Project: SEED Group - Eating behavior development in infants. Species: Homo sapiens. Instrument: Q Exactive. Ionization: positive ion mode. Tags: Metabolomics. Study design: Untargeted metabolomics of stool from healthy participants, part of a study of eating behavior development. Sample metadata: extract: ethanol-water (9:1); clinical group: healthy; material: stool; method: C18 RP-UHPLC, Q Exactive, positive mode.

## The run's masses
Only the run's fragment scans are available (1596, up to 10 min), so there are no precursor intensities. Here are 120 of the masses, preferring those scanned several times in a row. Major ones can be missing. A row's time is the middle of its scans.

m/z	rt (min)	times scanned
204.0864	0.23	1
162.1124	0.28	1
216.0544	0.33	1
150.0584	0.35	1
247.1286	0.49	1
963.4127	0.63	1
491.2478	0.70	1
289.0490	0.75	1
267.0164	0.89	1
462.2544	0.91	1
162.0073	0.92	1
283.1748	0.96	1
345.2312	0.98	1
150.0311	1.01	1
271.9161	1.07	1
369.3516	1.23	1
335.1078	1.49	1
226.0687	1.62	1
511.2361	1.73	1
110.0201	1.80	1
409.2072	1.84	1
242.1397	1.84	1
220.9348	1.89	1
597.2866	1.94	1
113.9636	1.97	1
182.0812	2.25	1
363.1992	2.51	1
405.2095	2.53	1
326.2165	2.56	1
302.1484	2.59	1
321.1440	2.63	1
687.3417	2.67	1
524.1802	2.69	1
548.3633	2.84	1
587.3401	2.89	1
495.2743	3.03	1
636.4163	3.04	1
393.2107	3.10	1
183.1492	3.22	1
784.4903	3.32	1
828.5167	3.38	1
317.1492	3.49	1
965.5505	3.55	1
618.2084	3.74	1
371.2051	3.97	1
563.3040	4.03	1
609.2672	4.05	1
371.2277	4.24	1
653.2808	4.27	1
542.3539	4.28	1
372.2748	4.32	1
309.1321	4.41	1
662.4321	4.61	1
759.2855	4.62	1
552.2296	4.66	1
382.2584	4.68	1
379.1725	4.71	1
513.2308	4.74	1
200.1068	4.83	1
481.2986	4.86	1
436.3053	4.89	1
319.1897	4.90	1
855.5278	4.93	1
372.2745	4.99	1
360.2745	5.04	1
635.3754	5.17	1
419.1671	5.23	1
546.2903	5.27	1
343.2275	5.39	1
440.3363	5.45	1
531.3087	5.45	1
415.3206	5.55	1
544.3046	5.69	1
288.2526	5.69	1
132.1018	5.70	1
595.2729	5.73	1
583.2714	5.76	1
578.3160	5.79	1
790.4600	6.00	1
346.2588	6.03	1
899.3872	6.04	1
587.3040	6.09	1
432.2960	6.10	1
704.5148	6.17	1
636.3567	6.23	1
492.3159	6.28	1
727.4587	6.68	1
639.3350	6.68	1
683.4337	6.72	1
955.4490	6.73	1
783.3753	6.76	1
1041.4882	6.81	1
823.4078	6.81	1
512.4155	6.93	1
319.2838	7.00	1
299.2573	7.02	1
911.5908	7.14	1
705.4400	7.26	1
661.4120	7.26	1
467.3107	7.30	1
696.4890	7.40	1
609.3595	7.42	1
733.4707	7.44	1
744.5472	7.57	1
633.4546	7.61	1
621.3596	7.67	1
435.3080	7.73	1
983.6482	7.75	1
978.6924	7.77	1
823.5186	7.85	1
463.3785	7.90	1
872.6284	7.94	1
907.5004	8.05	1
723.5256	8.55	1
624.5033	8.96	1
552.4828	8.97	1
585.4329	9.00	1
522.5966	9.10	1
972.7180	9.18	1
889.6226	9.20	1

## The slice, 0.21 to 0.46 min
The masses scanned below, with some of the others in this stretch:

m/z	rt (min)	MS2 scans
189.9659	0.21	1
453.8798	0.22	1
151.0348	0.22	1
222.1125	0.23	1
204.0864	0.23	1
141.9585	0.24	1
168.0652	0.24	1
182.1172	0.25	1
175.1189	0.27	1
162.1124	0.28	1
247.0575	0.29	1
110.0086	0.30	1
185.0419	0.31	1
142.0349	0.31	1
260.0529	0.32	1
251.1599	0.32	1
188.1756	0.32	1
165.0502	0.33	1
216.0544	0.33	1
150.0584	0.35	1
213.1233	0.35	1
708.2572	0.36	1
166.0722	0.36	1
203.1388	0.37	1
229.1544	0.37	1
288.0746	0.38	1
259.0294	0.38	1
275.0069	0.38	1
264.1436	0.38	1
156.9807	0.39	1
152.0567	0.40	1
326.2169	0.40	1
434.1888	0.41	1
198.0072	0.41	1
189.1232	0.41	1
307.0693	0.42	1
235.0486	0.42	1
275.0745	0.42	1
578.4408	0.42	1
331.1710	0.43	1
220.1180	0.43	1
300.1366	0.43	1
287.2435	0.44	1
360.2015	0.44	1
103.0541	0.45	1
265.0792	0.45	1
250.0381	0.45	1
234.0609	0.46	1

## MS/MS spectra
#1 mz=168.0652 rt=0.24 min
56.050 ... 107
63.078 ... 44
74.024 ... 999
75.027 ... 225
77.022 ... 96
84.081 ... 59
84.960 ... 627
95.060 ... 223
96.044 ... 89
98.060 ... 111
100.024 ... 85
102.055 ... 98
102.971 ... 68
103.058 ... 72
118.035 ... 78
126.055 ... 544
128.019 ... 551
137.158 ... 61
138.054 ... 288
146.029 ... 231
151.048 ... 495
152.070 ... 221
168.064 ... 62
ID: Ion formula probably C8H10NO3+. May be an in-source fragment.

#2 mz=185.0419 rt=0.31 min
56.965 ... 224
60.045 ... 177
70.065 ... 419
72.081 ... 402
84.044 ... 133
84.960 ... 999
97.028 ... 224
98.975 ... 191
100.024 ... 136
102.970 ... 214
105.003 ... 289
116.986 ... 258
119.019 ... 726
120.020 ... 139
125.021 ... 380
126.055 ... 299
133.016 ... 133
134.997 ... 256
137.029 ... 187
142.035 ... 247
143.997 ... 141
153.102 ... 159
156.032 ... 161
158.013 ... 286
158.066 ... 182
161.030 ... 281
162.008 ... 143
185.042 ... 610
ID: Precursor loses C2H4O2 to 125.021.

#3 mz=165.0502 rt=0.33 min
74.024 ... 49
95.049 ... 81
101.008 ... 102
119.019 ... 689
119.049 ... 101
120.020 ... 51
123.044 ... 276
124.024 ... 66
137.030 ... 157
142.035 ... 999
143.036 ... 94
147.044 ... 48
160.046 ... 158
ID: Likely magnesium adduct ion: MgC6H9N2O2+. Confidence 0.69.

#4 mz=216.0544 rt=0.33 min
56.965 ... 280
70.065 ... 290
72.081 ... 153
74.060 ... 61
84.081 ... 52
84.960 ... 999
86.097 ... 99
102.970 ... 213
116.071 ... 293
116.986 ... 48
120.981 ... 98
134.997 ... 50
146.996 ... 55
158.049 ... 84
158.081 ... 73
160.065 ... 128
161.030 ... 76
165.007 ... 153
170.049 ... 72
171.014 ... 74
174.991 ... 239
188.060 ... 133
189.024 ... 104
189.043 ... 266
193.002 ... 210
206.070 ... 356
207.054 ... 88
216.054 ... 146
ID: Likely calcium adduct ion: CaC7H14NO4+. Confidence 0.56.

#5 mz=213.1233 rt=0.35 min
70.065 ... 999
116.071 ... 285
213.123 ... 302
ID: Likely Pro-Pro, O=C(O)C1CCCN1C(=O)C1CCCN1 or a close isomer (C10H16N2O3, [M+H]+). Confidence 0.74. Class: Carboxylic acids and derivatives.
Peak assignments:
  m/z 213.123 C10H17N2O3+ (precursor)
  m/z 116.071 C5H10NO2+ loss of C5H7NO
  m/z 70.065 C4H8N+ loss of C6H9NO3

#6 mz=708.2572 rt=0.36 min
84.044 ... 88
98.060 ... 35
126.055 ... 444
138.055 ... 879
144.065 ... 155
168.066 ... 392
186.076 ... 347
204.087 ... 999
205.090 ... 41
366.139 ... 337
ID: [M+H]+ of C26H45NO21; a weak lead is (a-mannosyl)2-b-mannosyl-N-acetylglucosamine, CC(=O)NC1C(O)OC(CO)C(OC2OC(CO)C(O)C(OC3OC(CO)C(O)C(OC4OC(CO)C(O)C(O)C4O)C3O)C2O)C1O or something close to it. Confidence 0.53. Class: Organooxygen compounds.
Peak assignments:
  m/z 366.139 C14H24NO10+
  m/z 204.087 C8H14NO5+
  m/z 186.076 C8H12NO4+
  m/z 168.066 C8H10NO3+
  m/z 144.065 C6H10NO3+
  m/z 138.055 C7H8NO2+
  m/z 126.055 C6H8NO2+
  m/z 84.044 C4H6NO+

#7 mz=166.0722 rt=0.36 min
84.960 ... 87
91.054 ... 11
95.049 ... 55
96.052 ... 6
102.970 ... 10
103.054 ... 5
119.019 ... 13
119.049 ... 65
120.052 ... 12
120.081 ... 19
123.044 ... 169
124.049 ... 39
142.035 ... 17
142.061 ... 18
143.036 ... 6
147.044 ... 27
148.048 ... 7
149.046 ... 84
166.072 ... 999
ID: C6H8N5O+; most likely C6H7N5O as [M+H]+. No structure assigned.

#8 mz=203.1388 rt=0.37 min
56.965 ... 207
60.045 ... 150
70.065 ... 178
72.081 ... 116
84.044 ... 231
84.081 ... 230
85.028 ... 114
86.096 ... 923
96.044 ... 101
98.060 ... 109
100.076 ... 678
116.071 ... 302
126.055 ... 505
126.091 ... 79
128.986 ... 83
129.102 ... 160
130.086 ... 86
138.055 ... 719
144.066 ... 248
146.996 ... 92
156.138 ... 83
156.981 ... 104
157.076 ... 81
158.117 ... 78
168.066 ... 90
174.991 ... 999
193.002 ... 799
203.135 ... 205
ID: Ion formula probably C9H19N2O3+. Confidence 0.69.
Peak assignments:
  m/z 158.117 C8H16NO2+ loss of CH3NO
  m/z 144.066 C6H10NO3+ loss of C3H9N
  m/z 130.086 C6H12NO2+ loss of C3H7NO
  m/z 129.102 C6H13N2O+ loss of C3H6O2
  m/z 126.091 C7H12NO+ loss of C2H7NO2
  m/z 126.055 C6H8NO2+
  m/z 116.071 C5H10NO2+ loss of C4H9NO
  m/z 100.076 C5H10NO+ loss of C4H9NO2
  m/z 98.060 C5H8NO+ loss of C4H11NO2
  m/z 96.044 C5H6NO+
  m/z 86.096 C5H12N+ loss of C4H7NO3
  m/z 85.028 C4H5O2+ loss of C5H14N2O
  m/z 84.081 C5H10N+ loss of C4H9NO3
  m/z 84.044 C4H6NO+ loss of C5H13NO2
  m/z 72.081 C4H10N+ loss of C5H9NO3
  m/z 70.065 C4H8N+ loss of C5H11NO3
  m/z 60.045 C2H6NO+ loss of C7H13NO2

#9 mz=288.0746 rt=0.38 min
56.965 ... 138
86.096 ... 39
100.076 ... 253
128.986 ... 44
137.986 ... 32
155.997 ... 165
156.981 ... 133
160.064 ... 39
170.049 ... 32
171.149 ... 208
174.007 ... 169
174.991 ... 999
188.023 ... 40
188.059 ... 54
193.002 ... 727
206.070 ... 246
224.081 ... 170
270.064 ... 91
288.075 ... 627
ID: Formula candidates: C8H20NO6P2+, score 0.48. Fragments with one fitting formula: 100.076 C5H10NO+.

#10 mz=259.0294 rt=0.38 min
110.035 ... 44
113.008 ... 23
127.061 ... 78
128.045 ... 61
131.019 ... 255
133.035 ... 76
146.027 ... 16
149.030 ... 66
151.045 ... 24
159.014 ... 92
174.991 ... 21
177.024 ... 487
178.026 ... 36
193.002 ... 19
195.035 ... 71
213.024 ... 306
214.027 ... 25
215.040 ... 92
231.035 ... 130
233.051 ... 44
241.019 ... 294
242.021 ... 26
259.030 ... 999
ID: Formula candidates: C10H12ClN2O2S+, score 0.63; C9H12N2O3PS+, score 0.09. If right, neutral C10H11ClN2O2S, [M+H]+. Under C10H12ClN2O2S+: fragment formulas: 241.019 C10H10ClN2OS+, 231.035 C9H12ClN2OS+, 215.040 C9H12ClN2S+, 213.024 C9H10ClN2S+, 177.024 C6H10ClN2S+. Precursor loses H2O to 241.019, CO to 231.035, CO2 to 215.040, CH2O2 to 213.024.

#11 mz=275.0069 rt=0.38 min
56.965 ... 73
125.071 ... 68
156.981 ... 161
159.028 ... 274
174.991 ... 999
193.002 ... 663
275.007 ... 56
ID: Reads as metal adduct ion. A better scan would help confirm this. Confidence 0.87.

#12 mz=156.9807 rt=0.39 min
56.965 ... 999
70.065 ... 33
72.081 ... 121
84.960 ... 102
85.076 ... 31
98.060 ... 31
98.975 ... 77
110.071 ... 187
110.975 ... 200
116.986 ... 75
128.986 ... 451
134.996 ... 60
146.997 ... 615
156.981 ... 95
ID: Precursor loses CO to 128.986, CH2O2 to 110.975.

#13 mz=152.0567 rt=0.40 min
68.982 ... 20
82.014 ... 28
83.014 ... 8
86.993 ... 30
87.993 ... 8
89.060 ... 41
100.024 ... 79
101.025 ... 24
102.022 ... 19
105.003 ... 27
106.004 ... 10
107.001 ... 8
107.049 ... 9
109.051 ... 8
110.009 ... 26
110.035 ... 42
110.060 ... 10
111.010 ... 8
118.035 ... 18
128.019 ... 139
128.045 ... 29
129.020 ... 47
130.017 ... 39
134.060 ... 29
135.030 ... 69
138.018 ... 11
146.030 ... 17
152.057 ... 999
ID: Ion formula C5H6N5O+; adduct and structure open.

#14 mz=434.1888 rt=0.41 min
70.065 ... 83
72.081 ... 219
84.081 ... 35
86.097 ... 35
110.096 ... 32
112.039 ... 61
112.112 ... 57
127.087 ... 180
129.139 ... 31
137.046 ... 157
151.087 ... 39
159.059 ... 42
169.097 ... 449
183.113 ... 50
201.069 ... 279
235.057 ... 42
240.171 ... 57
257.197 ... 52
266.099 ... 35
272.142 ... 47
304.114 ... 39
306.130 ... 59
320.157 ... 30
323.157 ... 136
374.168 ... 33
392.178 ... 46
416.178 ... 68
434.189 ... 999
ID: C17H32N5O4S2+; most likely C17H31N5O4S2 as [M+H]+. No structure assigned. Confidence 0.87. Class: Carboxylic acids and derivatives.
Peak assignments:
  m/z 434.189 C17H32N5O4S2+ (precursor)
  m/z 416.178 C17H30N5O3S2+ loss of H2O
  m/z 392.178 C15H30N5O3S2+ loss of C2H2O
  m/z 374.168 C15H28N5O2S2+ loss of C2H4O2
  m/z 323.157 C12H27N4O2S2+ loss of C5H5NO2
  m/z 320.157 C12H26N5OS2+ loss of C5H6O3
  m/z 306.130 C12H24N3O2S2+ loss of C5H8N2O2
  m/z 304.114 C12H22N3O2S2+ loss of C5H10N2O2
  m/z 272.142 C12H22N3O2S+ loss of C5H10N2O2S
  m/z 266.099 C9H20N3O2S2+ loss of C8H12N2O2
  m/z 257.197 C12H25N4O2+ loss of C5H7NO2S2
  m/z 240.171 C12H22N3O2+ loss of C5H10N2O2S2
  m/z 183.113 C9H15N2O2+
  m/z 169.097 C8H13N2O2+
  m/z 159.059 C6H11N2OS+
  m/z 151.087 C8H11N2O+
  m/z 129.139 C7H17N2+
  m/z 127.087 C6H11N2O+
  m/z 112.112 C7H14N+
  m/z 112.039 C5H6NO2+
  m/z 110.096 C7H12N+
  m/z 86.097 C5H12N+
  m/z 84.081 C5H10N+
  m/z 72.081 C4H10N+
  m/z 70.065 C4H8N+

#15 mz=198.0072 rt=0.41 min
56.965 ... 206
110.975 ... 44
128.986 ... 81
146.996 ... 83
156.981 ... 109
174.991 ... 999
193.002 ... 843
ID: Likely calcium adduct ion: CaC6H8NO4+. Confidence 0.94.

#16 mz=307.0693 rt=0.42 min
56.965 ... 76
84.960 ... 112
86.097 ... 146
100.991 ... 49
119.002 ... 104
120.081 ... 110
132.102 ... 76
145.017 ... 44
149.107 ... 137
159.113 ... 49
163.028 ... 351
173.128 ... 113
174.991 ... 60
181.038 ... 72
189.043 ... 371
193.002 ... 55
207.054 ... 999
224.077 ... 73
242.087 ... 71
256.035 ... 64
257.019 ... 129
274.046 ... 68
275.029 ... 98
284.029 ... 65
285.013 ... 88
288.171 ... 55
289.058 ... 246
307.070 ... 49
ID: Reads as metal adduct ion. Confidence 0.64.

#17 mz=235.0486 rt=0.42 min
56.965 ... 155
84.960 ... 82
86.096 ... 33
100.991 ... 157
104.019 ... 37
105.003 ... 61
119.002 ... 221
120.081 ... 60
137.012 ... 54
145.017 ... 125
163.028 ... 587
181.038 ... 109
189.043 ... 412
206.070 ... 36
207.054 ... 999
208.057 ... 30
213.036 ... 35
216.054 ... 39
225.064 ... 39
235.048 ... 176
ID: Reads as metal adduct ion. A better scan would help confirm this. Confidence 0.88.

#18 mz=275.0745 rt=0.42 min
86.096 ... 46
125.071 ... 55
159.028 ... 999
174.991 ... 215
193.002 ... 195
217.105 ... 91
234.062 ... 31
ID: [M+Na]+ of C10H12N4O4; a weak lead is Deoxyinosine, O=c1[nH]cnc2c1ncn2C1CC(O)C(CO)O1 or something close to it. Confidence 0.58. Class: Purine nucleosides. A better scan would help confirm this.
Peak assignments:
  m/z 159.028 C5H4N4NaO+ loss of C5H8O3
  m/z 125.071 C6H9N2O+ loss of C4H3N2NaO3
Candidates for C10H12N4O4 [M+Na]+, with the chance of each:
  Deoxyinosine, O=c1[nH]cnc2c1ncn2C1CC(O)C(CO)O1, p=0.41
  other, p=0.59

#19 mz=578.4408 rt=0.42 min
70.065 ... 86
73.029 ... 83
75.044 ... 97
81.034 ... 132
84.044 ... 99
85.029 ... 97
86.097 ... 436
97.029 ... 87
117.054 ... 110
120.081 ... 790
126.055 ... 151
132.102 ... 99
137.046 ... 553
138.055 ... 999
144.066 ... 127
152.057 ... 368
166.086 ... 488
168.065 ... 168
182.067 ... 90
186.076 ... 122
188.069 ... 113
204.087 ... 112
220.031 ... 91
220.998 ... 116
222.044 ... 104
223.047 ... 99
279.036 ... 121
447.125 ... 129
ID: Ion formula probably C34H60NO6+. Confidence 0.53.
Peak assignments:
  m/z 204.087 C8H14NO5+
  m/z 186.076 C8H12NO4+
  m/z 182.067 C5H12NO6+
  m/z 168.065 C8H10NO3+
  m/z 166.086 C9H12NO2+
  m/z 144.066 C6H10NO3+
  m/z 138.055 C7H8NO2+
  m/z 132.102 C6H14NO2+
  m/z 126.055 C6H8NO2+
  m/z 120.081 C8H10N+
  m/z 117.054 C5H9O3+
  m/z 97.029 C5H5O2+
  m/z 86.097 C5H12N+
  m/z 85.029 C4H5O2+
  m/z 84.044 C4H6NO+
  m/z 81.034 C5H5O+
  m/z 75.044 C3H7O2+
  m/z 73.029 C3H5O2+
  m/z 70.065 C4H8N+

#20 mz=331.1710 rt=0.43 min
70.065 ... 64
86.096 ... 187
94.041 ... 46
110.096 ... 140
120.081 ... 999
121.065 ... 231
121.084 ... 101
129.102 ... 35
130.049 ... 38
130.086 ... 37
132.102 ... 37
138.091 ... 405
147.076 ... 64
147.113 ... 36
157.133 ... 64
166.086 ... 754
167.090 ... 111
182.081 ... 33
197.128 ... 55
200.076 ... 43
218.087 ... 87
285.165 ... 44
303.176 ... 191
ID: Possibly a dimer of the ion at 166.086. Formula candidates: C11H27N2O9+, score 0.09. Precursor loses CO to 303.176. Fragments with one fitting formula: 121.065 C8H9O+, 120.081 C8H10N+, 110.096 C7H12N+, 86.096 C5H12N+, 70.065 C4H8N+. Possible markers: 120.081 (phenylalanine immonium), 86.096 (leucine or isoleucine immonium).

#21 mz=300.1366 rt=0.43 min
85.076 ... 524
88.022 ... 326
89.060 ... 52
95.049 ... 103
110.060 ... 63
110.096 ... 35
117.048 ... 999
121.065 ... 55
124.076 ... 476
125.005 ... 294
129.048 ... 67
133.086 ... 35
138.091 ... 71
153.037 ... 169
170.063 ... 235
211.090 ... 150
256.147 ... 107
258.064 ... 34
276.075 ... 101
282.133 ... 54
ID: C13H22N3O3S+; most likely C13H21N3O3S as [M+H]+. No structure assigned. Confidence 0.86.
Peak assignments:
  m/z 256.147 C12H22N3OS+ loss of CO2
  m/z 211.090 C10H15N2OS+ loss of C3H7NO2
  m/z 170.063 C8H12NOS+ loss of C5H10N2O2
  m/z 153.037 C8H9OS+ loss of C5H13N3O2
  m/z 138.091 C8H12NO+ loss of C5H10N2O2S
  m/z 129.048 C5H9N2S+ loss of C8H13NO3
  m/z 125.005 C6H5OS+ loss of C7H17N3O2
  m/z 124.076 C7H10NO+ loss of C6H12N2O2S
  m/z 121.065 C8H9O+ loss of C5H13N3O2S
  m/z 117.048 C4H9N2S+ loss of C9H13NO3
  m/z 110.060 C6H8NO+ loss of C7H14N2O2S
  m/z 95.049 C6H7O+
  m/z 88.022 C3H6NS+
  m/z 85.076 C4H9N2+

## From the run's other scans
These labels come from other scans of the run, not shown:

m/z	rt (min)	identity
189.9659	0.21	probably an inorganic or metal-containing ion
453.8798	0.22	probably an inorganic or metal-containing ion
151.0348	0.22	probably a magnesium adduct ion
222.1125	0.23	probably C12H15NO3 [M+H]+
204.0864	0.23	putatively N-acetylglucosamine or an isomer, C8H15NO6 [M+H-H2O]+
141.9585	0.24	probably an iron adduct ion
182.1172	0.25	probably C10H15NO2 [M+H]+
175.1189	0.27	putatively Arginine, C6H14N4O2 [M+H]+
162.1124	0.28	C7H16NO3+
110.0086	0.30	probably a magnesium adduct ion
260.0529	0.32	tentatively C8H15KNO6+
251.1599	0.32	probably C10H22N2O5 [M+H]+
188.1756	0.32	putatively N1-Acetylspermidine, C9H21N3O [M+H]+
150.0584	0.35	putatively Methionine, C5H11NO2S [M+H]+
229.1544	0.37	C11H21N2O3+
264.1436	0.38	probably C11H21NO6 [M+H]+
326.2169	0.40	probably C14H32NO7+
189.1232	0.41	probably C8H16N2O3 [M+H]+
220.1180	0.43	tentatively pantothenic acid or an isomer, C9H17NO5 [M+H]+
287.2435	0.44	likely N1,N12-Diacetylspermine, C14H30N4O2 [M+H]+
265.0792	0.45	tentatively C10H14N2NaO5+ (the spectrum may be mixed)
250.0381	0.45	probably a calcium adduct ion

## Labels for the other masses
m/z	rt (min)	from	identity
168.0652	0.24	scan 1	tentatively C8H10NO3+
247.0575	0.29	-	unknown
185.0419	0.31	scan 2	unknown
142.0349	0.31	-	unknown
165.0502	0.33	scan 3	probably a magnesium adduct ion
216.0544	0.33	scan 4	probably a calcium adduct ion
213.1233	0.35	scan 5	likely Pro-Pro or an isomer, C10H16N2O3 [M+H]+
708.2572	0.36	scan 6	tentatively (a-mannosyl)2-b-mannosyl-N-acetylglucosamine or an isomer, C26H45NO21 [M+H]+
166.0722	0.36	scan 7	probably C6H7N5O [M+H]+
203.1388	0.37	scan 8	tentatively C9H19N2O3+
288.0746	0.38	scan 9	unknown
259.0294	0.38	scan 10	unknown
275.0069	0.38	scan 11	probably a metal adduct ion
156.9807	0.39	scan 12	unknown
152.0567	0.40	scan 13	probably C5H6N5O+
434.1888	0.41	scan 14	probably C17H31N5O4S2 [M+H]+
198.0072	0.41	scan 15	probably a calcium adduct ion
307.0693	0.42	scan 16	probably a metal adduct ion
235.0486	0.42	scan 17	probably a metal adduct ion
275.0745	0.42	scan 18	tentatively Deoxyinosine or an isomer, C10H12N4O4 [M+Na]+
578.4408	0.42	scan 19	tentatively C34H60NO6+
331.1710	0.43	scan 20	unknown
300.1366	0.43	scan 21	probably C13H21N3O3S [M+H]+
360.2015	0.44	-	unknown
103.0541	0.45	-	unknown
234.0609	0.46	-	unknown